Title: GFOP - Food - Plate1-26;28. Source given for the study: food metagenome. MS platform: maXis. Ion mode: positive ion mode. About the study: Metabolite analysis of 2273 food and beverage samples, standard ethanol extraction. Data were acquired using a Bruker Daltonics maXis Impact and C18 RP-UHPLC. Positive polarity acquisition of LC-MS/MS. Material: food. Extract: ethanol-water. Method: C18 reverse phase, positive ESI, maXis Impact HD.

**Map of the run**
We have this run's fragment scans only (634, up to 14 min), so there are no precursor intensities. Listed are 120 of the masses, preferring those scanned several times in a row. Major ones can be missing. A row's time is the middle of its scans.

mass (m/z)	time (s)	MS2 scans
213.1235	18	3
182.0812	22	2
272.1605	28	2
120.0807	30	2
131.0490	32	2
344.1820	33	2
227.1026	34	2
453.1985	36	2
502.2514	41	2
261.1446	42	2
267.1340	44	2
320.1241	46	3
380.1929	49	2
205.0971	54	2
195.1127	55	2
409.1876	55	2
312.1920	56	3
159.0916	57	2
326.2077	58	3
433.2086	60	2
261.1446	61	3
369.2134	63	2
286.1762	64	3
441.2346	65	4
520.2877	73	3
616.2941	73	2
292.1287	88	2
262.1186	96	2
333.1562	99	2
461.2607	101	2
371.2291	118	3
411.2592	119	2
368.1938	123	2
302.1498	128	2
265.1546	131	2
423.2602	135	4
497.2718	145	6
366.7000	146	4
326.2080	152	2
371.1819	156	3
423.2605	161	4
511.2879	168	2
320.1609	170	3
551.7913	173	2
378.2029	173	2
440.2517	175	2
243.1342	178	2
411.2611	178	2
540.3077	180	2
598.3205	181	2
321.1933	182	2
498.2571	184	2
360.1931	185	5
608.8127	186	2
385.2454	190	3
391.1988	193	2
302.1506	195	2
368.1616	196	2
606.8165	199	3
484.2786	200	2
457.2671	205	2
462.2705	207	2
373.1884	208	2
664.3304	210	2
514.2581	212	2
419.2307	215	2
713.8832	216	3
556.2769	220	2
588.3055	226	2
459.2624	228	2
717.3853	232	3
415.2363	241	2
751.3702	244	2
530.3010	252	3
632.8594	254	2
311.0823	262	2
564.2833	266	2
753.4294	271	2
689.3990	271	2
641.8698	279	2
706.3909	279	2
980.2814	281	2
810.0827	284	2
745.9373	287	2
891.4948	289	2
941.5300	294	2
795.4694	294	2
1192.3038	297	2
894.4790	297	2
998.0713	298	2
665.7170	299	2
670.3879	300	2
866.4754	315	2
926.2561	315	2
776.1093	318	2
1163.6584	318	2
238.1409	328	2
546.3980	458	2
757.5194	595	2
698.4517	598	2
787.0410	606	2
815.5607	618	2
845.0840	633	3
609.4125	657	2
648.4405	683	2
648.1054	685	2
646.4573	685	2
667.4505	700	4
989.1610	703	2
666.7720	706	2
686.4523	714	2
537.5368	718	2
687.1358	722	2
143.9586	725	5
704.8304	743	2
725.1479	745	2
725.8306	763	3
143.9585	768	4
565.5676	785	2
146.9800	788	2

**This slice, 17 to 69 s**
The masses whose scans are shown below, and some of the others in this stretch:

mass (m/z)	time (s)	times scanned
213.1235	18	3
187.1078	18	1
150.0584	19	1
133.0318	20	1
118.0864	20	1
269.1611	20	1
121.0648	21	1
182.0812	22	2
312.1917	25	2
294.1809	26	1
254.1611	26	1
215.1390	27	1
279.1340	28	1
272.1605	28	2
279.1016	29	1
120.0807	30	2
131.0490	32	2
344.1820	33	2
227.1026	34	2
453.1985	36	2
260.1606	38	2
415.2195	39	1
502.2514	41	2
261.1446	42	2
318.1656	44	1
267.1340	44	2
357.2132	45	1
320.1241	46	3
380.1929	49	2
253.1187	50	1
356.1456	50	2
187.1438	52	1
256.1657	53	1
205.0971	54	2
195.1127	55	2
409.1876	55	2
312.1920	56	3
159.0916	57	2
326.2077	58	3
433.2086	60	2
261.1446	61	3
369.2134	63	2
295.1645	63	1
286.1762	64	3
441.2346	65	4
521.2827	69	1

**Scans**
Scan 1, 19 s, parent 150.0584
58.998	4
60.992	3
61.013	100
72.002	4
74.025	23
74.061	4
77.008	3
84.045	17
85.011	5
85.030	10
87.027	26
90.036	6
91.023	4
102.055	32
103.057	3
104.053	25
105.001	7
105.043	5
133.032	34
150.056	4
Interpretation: [M+H]+ of C5H11NO2S: Methionine, CSCCC(N)C(=O)O. Estimated probability 0.96. Likely class: Carboxylic acids and derivatives.
Possible structures for C5H11NO2S [M+H]+ (probability):
Methionine, CSCCC(N)C(=O)O, p=0.96
other, p=0.04
Assigned peaks:
74.025 C2H4NO2+ (C3H8S lost)
74.061 C3H8NO+ (C2H4OS lost)
84.045 C4H6NO+
85.011 C4H5S+
85.030 C4H5O2+
87.027 C4H7S+ (CH5NO2 lost)
90.036 C3H8NS+ (C2H4O2 lost)
102.055 C4H8NO2+ (CH4S lost)
104.053 C4H10NS+ (CH2O2 lost)
105.001 C3H5O2S+ (C2H7N lost)
133.032 C5H9O2S+ (NH3 lost)
150.056 C5H12NO2S+ (precursor)

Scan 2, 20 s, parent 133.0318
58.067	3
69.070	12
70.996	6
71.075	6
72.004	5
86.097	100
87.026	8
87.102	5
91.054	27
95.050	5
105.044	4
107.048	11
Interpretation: Comes out with scan 1, and the two masses fit one molecule, C5H11NO2S, as [M+H]+ there and [M+H-NH3]+ here. Going by this scan only: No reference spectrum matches. No formula scored well. By mass alone: 69.070 C5H9+.

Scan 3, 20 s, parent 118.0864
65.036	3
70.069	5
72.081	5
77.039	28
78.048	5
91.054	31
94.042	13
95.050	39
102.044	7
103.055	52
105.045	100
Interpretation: The ion is C5H12NO2+. Some main peaks are unassigned, so the spectrum may be mixed.

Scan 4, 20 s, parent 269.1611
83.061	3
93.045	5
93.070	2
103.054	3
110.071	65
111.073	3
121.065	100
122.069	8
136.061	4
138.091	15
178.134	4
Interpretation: Best ion formula, uncertain: C12H21N4O3+. Estimated probability 0.56.
Assigned peaks:
93.045 C5H5N2+
110.071 C5H8N3+
121.065 C8H9O+
138.091 C8H12NO+

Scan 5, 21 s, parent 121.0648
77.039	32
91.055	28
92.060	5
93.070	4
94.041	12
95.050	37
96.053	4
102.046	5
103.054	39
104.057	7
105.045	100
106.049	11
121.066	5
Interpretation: The ion is C8H9O+. Estimated probability 1.00.
Assigned peaks:
77.039 C6H5+ (C2H4O lost)
91.055 C7H7+ (CH2O lost)
93.070 C7H9+ (CO lost)
95.050 C6H7O+ (C2H2 lost)
103.054 C8H7+ (H2O lost)
121.066 C8H9O+ (precursor)

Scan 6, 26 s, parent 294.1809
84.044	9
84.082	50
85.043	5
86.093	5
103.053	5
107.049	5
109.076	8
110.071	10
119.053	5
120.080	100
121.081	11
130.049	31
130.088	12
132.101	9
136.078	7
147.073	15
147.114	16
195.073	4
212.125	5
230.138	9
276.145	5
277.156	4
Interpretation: C15H24N3O3+; most likely C15H23N3O3 as [M+H]+. No structure assigned. Estimated probability 0.94. Likely class: Carboxylic acids and derivatives.
Possible structures for C15H23N3O3 [M+H]+ (probability):
Lysylphenylalanine, NCCCCC(N)C(=O)NC(Cc1ccccc1)C(=O)O, p=0.47
phenylalanyllysine, NCCCCC(NC(=O)C(N)Cc1ccccc1)C(=O)O, p=0.11
other, p=0.42
Assigned peaks:
84.044 C4H6NO+
84.082 C5H10N+
103.053 C8H7+
107.049 C7H7O+
109.076 C6H9N2+
110.071 C5H8N3+
120.080 C8H10N+
130.049 C5H8NO3+
130.088 C6H12NO2+
132.101 C6H14NO2+
147.114 C6H15N2O2+
212.125 C11H18NO3+ (C4H6N2 lost)
277.156 C15H21N2O3+ (NH3 lost)

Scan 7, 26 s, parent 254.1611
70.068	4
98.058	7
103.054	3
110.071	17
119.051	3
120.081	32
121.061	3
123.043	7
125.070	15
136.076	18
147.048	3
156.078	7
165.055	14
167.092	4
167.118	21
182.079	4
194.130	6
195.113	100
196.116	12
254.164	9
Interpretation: Tentatively Verpacamide A, NC(N)=NCCCC1NC(=O)C2CCCN2C1=O or a related isomer (C11H19N5O2, [M+H]+). Estimated probability 0.69. Likely class: Carboxylic acids and derivatives.
Assigned peaks:
110.071 C5H8N3+
120.081 C8H10N+
125.070 C6H9N2O+
136.076 C8H10NO+
156.078 C6H10N3O2+ (C5H10N2 lost)
167.118 C9H15N2O+ (C2H5N3O lost)
194.130 C10H16N3O+ (CH4N2O lost)
195.113 C10H15N2O2+ (CH5N3 lost)
254.164 C11H20N5O2+ (precursor)

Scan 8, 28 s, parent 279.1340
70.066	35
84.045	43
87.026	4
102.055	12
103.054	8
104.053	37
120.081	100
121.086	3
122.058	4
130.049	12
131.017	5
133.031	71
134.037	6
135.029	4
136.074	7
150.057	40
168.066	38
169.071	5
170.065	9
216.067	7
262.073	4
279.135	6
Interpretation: Tentatively tyrosyl-proline, NC(Cc1ccc(O)cc1)C(=O)N1CCCC1C(=O)O or a related isomer (C14H18N2O4, [M+H]+). A better scan would help confirm this. Estimated probability 0.61.
Possible structures for C14H18N2O4 [M+H]+ (probability):
tyrosyl-proline, NC(Cc1ccc(O)cc1)C(=O)N1CCCC1C(=O)O, p=0.48
NC(Cc1ccccc1)C(=O)N1CC(O)CC1C(=O)O, p=0.03
other, p=0.49
Assigned peaks:
70.066 C4H8N+
84.045 C4H6NO+
102.055 C4H8NO2+
103.054 C8H7+
120.081 C8H10N+
130.049 C5H8NO3+
136.074 C8H10NO+
168.066 C8H10NO3+
216.067 C12H10NO3+
279.135 C14H19N2O4+ (precursor)

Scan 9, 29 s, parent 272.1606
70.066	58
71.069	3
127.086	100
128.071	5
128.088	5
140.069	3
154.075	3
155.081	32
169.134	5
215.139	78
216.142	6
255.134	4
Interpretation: Tentatively Gly-Pro-Val, CC(C)C(NC(=O)C1CCCN1C(=O)CN)C(=O)O or a related isomer (C12H21N3O4, [M+H]+). Estimated probability 0.66. Likely class: Polypeptides.
Assigned peaks:
70.066 C4H8N+
127.086 C6H11N2O+
128.071 C6H10NO2+
155.081 C7H11N2O2+
169.134 C9H17N2O+
215.139 C10H19N2O3+ (C2H3NO lost)

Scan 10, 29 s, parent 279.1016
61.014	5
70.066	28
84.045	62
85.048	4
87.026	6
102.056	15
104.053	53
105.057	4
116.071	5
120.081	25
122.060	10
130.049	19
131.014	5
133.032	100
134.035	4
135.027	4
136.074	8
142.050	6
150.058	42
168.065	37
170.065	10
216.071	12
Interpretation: C10H18N2O5S, [M+H]+: gamma-Glutamylmethionine or an isomer (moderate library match). CSCCC(NC(=O)CCC(N)C(=O)O)C(=O)O. Class: Carboxylic acids and derivatives.
Assigned peaks:
84.045 C4H6NO+
87.026 C4H7S+
102.056 C4H8NO2+
104.053 C4H10NS+
122.060 C7H8NO+
130.049 C5H8NO3+
133.032 C5H9O2S+
150.058 C5H12NO2S+
168.065 C8H10NO3+
170.065 C8H12NOS+
216.071 C9H14NO3S+ (CH5NO2 lost)

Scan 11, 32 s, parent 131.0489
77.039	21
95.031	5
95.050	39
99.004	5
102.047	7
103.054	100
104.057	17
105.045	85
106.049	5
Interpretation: The ion is C9H7O+.

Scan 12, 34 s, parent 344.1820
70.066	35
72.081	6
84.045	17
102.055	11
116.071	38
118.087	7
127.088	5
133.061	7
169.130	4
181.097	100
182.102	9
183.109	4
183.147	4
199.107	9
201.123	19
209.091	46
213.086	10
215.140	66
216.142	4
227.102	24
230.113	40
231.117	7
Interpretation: Tentatively Glu-Pro-Val, CC(C)C(NC(=O)C1CCCN1C(=O)C(N)CCC(=O)O)C(=O)O or a related isomer (C15H25N3O6, [M+H]+). Estimated probability 0.53.
Assigned peaks:
70.066 C4H8N+
72.081 C4H10N+
84.045 C4H6NO+
102.055 C4H8NO2+
116.071 C5H10NO2+
118.087 C5H12NO2+
133.061 C4H9N2O3+
181.097 C9H13N2O2+
199.107 C9H15N2O3+
201.123 C9H17N2O3+
209.091 C10H13N2O3+
213.086 C9H13N2O4+
215.140 C10H19N2O3+
227.102 C10H15N2O4+
230.113 C9H16N3O4+

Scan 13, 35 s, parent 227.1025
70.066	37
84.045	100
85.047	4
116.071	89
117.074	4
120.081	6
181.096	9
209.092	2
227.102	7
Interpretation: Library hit: PyroGlu-Pro; C10H14N2O4; [M+H]+; O=C1CCC(C(=O)N2CCCC2C(=O)O)N1. Belongs to Organic acids and derivatives / Carboxylic acids and derivatives.
Assigned peaks:
70.066 C4H8N+ pyrrolinium (proline/pyrrolidine immonium)
84.045 C4H6NO+ from *C1CCC(=O)N1
116.071 C5H10NO2+
181.096 C9H13N2O2+ (CH2O2 lost)
209.092 C10H13N2O3+ (H2O lost)
227.102 C10H15N2O4+ (precursor)

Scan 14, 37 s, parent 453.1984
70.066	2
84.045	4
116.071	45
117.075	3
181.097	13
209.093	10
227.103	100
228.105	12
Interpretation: Elutes with scan 13, and the two masses fit one molecule, C10H14N2O4, as [M+H]+ there and [2M+H]+ here. So this ion is probably C20H29N4O8+.
Assigned peaks:
84.045 C4H6NO+
116.071 C5H10NO2+
181.097 C9H13N2O2+
209.093 C10H13N2O3+
227.103 C10H15N2O4+

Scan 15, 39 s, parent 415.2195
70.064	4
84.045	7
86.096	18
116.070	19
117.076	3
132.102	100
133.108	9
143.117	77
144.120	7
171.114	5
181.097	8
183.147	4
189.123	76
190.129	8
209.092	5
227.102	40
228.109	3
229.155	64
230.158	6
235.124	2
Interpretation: C18H31N4O7+; most likely C18H30N4O7 as [M+H]+. No structure assigned. Estimated probability 0.97. Likely class: Polypeptides.
Assigned peaks:
70.064 C4H8N+
84.045 C4H6NO+
86.096 C5H12N+
116.070 C5H10NO2+
132.102 C6H14NO2+
143.117 C7H15N2O+
171.114 C8H15N2O2+
181.097 C9H13N2O2+
183.147 C10H19N2O+
189.123 C8H17N2O3+
209.092 C10H13N2O3+
227.102 C10H15N2O4+
229.155 C11H21N2O3+

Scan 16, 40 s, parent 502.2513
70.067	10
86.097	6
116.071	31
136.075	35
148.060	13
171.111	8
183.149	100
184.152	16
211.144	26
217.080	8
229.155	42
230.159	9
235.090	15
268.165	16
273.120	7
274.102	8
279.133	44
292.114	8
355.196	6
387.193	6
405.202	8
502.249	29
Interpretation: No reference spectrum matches. No formula scored well. By mass alone: 116.071 C5H10NO2+, 86.097 C5H12N+.

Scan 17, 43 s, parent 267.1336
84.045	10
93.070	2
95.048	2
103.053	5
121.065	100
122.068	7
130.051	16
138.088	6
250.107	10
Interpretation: C13H19N2O4+; most likely C13H18N2O4 as [M+H]+. No structure assigned. Estimated probability 0.75.
Possible structures for C13H18N2O4 [M+H]+ (probability):
gamma-glutamyltyramine, NC(CCC(=O)NCCc1ccc(O)cc1)C(=O)O, p=0.14
NC(=O)CCC(NCCc1ccc(O)cc1)C(=O)O, p=0.08
other, p=0.78
Assigned peaks:
84.045 C4H6NO+
103.053 C8H7+
121.065 C8H9O+
130.051 C5H8NO3+
250.107 C13H16NO4+ (NH3 lost)

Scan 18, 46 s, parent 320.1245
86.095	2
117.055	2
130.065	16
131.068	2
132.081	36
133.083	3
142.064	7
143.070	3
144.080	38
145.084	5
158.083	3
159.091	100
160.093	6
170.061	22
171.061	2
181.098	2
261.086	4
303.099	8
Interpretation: Tentatively Tryptophyl-Aspartate, NC(Cc1c[nH]c2ccccc12)C(=O)NC(CC(=O)O)C(=O)O or a related isomer (C15H17N3O5, [M+H]+). Estimated probability 0.70. Likely class: Carboxylic acids and derivatives.
Assigned peaks:
130.065 C9H8N+
132.081 C9H10N+
142.064 C10H8N+
144.080 C10H10N+
159.091 C10H11N2+
170.061 C11H8NO+
303.099 C15H15N2O5+ (NH3 lost)

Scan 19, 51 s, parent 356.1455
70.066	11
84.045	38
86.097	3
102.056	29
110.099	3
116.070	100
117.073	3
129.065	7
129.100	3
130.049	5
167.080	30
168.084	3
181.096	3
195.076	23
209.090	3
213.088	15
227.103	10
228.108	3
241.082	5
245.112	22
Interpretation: C15H22N3O7+; most likely C15H21N3O7 as [M+H]+. No structure assigned. Estimated probability 0.71.
Possible structures (probability):
Glu-Glu-Pro, NC(CCC(=O)O)C(=O)NC(CCC(=O)O)C(=O)N1CCCC1C(=O)O as [M+H-H2O]+, p=0.18
O=C(O)CCC(NC(=O)C1CCC(=O)N1)C(=O)N1CCCC1C(=O)O as [M+H]+ (in silico), p=0.13
other, p=0.69
Assigned peaks:
70.066 C4H8N+
84.045 C4H6NO+
102.056 C4H8NO2+
116.070 C5H10NO2+
129.065 C5H9N2O2+
130.049 C5H8NO3+
167.080 C8H11N2O2+
195.076 C9H11N2O3+
213.088 C9H13N2O4+
227.103 C10H15N2O4+
241.082 C10H13N2O5+
245.112 C10H17N2O5+

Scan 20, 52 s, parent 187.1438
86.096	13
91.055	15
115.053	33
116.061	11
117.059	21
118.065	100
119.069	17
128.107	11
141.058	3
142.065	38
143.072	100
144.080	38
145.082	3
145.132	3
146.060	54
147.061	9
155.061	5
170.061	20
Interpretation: C9H19N2O2+; most likely C9H18N2O2 as [M+H]+. No structure assigned. Some main peaks are unassigned, so the spectrum may be mixed.

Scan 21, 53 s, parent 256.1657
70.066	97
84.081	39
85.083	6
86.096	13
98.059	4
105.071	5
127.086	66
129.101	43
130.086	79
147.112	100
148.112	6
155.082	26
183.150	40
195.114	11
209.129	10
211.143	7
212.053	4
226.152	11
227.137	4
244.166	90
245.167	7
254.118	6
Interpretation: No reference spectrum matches. Formula candidates: C12H22N3O3+ 0.45. By mass alone: 86.096 C5H12N+, 84.081 C5H10N+, 70.066 C4H8N+. Commonly read as 84.081 (lysine or pipecolate immonium), 70.066 (proline immonium), though other structures fit.

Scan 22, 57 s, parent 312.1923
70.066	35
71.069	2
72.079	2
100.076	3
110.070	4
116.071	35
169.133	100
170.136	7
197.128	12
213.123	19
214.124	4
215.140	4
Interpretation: C15H26N3O4+; most likely C15H25N3O4 as [M+H]+. No structure assigned. Estimated probability 0.96. Likely class: Carboxylic acids and derivatives.
Possible structures for C15H25N3O4 [M+H]+ (probability):
Pro-Val-Pro, CC(C)C(NC(=O)C1CCCN1)C(=O)N1CCCC1C(=O)O, p=0.48
Val-pro-pro, CC(C)C(N)C(=O)N1CCCC1C(=O)N1CCCC1C(=O)O, p=0.11
other, p=0.41
Assigned peaks:
70.066 C4H8N+
110.070 C5H8N3+
116.071 C5H10NO2+
169.133 C9H17N2O+
197.128 C10H17N2O2+
213.123 C10H17N2O3+ (C5H9NO lost)

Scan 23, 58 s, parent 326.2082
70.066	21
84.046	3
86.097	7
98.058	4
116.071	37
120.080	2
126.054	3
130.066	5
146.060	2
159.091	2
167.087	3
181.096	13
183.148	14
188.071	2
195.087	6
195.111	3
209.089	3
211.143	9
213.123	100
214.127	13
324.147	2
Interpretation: Tentatively Ile-Pro-Pro, CCC(C)C(N)C(=O)N1CCCC1C(=O)N1CCCC1C(=O)O or a related isomer (C16H27N3O4, [M+H]+). Estimated probability 0.52. Likely class: Polypeptides.
Possible structures for C16H27N3O4 [M+H]+ (probability):
Ile-Pro-Pro, CCC(C)C(N)C(=O)N1CCCC1C(=O)N1CCCC1C(=O)O, p=0.34
Leu-Pro-Pro, CC(C)CC(N)C(=O)N1CCCC1C(=O)N1CCCC1C(=O)O, p=0.30
other, p=0.36
Assigned peaks:
70.066 C4H8N+
86.097 C5H12N+
116.071 C5H10NO2+
130.066 C9H8N+
181.096 C9H13N2O2+
183.148 C10H19N2O+
211.143 C11H19N2O2+
213.123 C10H17N2O3+

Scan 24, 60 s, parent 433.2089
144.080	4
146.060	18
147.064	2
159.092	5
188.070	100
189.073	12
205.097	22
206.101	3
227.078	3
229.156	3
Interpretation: C21H29N4O6+; most likely C21H28N4O6 as [M+H]+. No structure assigned. Estimated probability 0.98.
Assigned peaks:
146.060 C9H8NO+
159.092 C10H11N2+
188.070 C11H10NO2+
205.097 C11H13N2O2+

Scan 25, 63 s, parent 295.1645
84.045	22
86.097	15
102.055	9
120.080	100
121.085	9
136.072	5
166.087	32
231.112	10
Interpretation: Tentatively H-Leu-Tyr-OH, CC(C)CC(N)C(=O)NC(Cc1ccc(O)cc1)C(=O)O or a related isomer (C15H22N2O4, [M+H]+). Estimated probability 0.52. Likely class: Carboxylic acids and derivatives. A better scan would help confirm this.
Assigned peaks:
84.045 C4H6NO+
86.097 C5H12N+
102.055 C4H8NO2+
120.080 C8H10N+
166.087 C9H12NO2+
231.112 C13H15N2O2+

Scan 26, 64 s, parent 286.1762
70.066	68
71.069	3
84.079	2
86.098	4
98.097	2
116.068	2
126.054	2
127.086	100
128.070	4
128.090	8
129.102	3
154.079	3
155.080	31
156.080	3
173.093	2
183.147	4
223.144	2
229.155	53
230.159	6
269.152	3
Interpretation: Level 3: related to the [M+H]+ ion of diprotin A, CCC(C)C(N)C(=O)N1CCCC1C(=O)NC(C(=O)O)C(C)CC, with -C4H8 (-56.0626 Da). (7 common, 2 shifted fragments) Likely C13H23N3O4, observed as [M+H]+. The scaffold is a hypothesis.
Assigned peaks:
70.066 C4H8N+
84.079 C5H10N+
86.098 C5H12N+
126.054 C6H8NO2+
127.086 C6H11N2O+
129.102 C6H13N2O+
155.080 C7H11N2O2+
173.093 C7H13N2O3+
229.155 C11H21N2O3+ (C2H3NO lost)

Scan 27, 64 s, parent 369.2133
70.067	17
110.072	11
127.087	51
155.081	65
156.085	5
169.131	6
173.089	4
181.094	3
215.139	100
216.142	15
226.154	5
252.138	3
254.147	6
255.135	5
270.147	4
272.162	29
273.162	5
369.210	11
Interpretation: C17H29N4O5+; most likely C17H28N4O5 as [M+H]+. No structure assigned. Estimated probability 1.00. Likely class: Polypeptides.
Possible structures for C17H28N4O5 [M+H]+ (probability):
CC(C)C(NC(=O)C1CCCN1C(=O)CNC(=O)C1CCCN1)C(=O)O (in silico), p=0.20
other, p=0.80
Assigned peaks:
70.067 C4H8N+
110.072 C5H8N3+
127.087 C6H11N2O+
155.081 C7H11N2O2+
215.139 C10H19N2O3+
226.154 C11H20N3O2+
254.147 C12H20N3O3+
255.135 C12H19N2O4+
272.162 C12H22N3O4+ (C5H7NO lost)
273.162 C16H21N2O2+
369.210 C17H29N4O5+ (precursor)

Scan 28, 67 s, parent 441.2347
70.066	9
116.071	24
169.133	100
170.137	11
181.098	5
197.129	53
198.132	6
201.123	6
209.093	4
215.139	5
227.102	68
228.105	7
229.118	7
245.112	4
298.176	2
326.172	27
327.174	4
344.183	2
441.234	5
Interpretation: C20H33N4O7+; most likely C20H32N4O7 as [M+H]+. No structure assigned. Estimated probability 0.99. Likely class: Polypeptides.
Possible structures for C20H32N4O7 [M+H]+ (probability):
CC(C)C(NC(=O)C1CCCN1)C(=O)NC(CCC(=O)O)C(=O)N1CCCC1C(=O)O (in silico), p=0.22
other, p=0.78
Assigned peaks:
70.066 C4H8N+
116.071 C5H10NO2+
169.133 C9H17N2O+
181.098 C9H13N2O2+
197.129 C10H17N2O2+
201.123 C9H17N2O3+
215.139 C10H19N2O3+
227.102 C10H15N2O4+
229.118 C10H17N2O4+
326.172 C15H24N3O5+
441.234 C20H33N4O7+ (precursor)

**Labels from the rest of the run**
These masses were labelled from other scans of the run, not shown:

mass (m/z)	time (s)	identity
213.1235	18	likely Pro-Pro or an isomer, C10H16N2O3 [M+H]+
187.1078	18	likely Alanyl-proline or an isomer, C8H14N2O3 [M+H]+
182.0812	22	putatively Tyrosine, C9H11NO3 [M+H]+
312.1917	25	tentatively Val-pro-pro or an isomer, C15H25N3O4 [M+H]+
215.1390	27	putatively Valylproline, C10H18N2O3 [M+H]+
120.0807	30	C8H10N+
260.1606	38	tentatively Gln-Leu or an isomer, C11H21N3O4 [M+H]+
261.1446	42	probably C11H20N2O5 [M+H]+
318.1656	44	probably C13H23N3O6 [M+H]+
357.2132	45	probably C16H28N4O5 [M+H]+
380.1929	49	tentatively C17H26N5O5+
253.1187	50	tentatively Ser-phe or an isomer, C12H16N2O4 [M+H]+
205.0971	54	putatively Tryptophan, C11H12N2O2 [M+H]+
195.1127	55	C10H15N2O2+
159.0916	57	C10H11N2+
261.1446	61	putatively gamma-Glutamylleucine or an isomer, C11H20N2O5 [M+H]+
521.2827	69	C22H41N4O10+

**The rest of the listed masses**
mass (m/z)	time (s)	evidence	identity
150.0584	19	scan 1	Methionine, C5H11NO2S [M+H]+
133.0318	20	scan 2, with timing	probably [M+H-NH3]+ of the molecule that gives 150.0584 (Methionine)
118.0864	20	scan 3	probably C5H12NO2+ (the spectrum may be mixed)
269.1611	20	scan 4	tentatively C12H21N4O3+
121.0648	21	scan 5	C8H9O+
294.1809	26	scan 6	probably C15H23N3O3 [M+H]+
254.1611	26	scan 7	tentatively Verpacamide A or an isomer, C11H19N5O2 [M+H]+
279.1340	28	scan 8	tentatively tyrosyl-proline or an isomer, C14H18N2O4 [M+H]+
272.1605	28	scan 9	tentatively Gly-Pro-Val or an isomer, C12H21N3O4 [M+H]+
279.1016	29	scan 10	tentatively gamma-Glutamylmethionine or an isomer, C10H18N2O5S [M+H]+
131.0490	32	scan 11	probably C9H7O+
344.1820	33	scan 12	tentatively Glu-Pro-Val or an isomer, C15H25N3O6 [M+H]+
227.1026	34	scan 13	putatively PyroGlu-Pro, C10H14N2O4 [M+H]+
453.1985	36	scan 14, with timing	probably [2M+H]+ of the molecule that gives 227.1026 (putatively PyroGlu-Pro)
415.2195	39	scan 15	probably C18H30N4O7 [M+H]+
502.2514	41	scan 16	no label
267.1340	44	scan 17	probably C13H18N2O4 [M+H]+
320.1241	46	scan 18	tentatively Tryptophyl-Aspartate or an isomer, C15H17N3O5 [M+H]+
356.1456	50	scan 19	probably C15H21N3O7 [M+H]+
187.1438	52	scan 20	probably C9H18N2O2 [M+H]+ (the spectrum may be mixed)
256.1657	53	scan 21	no label
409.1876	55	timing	probably [2M+H]+ of the molecule that gives 205.0971 (putatively Tryptophan)
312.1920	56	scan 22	probably C15H25N3O4 [M+H]+
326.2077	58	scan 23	tentatively Ile-Pro-Pro or an isomer, C16H27N3O4 [M+H]+
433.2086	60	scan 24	probably C21H28N4O6 [M+H]+
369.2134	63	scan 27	probably C17H28N4O5 [M+H]+
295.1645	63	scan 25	tentatively H-Leu-Tyr-OH or an isomer, C15H22N2O4 [M+H]+
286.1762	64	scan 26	probably C13H23N3O4 [M+H]+
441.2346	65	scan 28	probably C20H32N4O7 [M+H]+

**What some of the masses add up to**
- At 19 s, 2 masses probably come from one molecule, Methionine (C5H11NO2S): 150.0584 [M+H]+ and 133.0318 [M+H-NH3]+.
- At 34 s, 2 masses probably come from one molecule, putatively PyroGlu-Pro (C10H14N2O4): 227.1026 [M+H]+ and 453.1985 [2M+H]+.
- At 54 s, 2 masses probably come from one molecule, putatively Tryptophan (C11H12N2O2): 205.0971 [M+H]+ and 409.1876 [2M+H]+.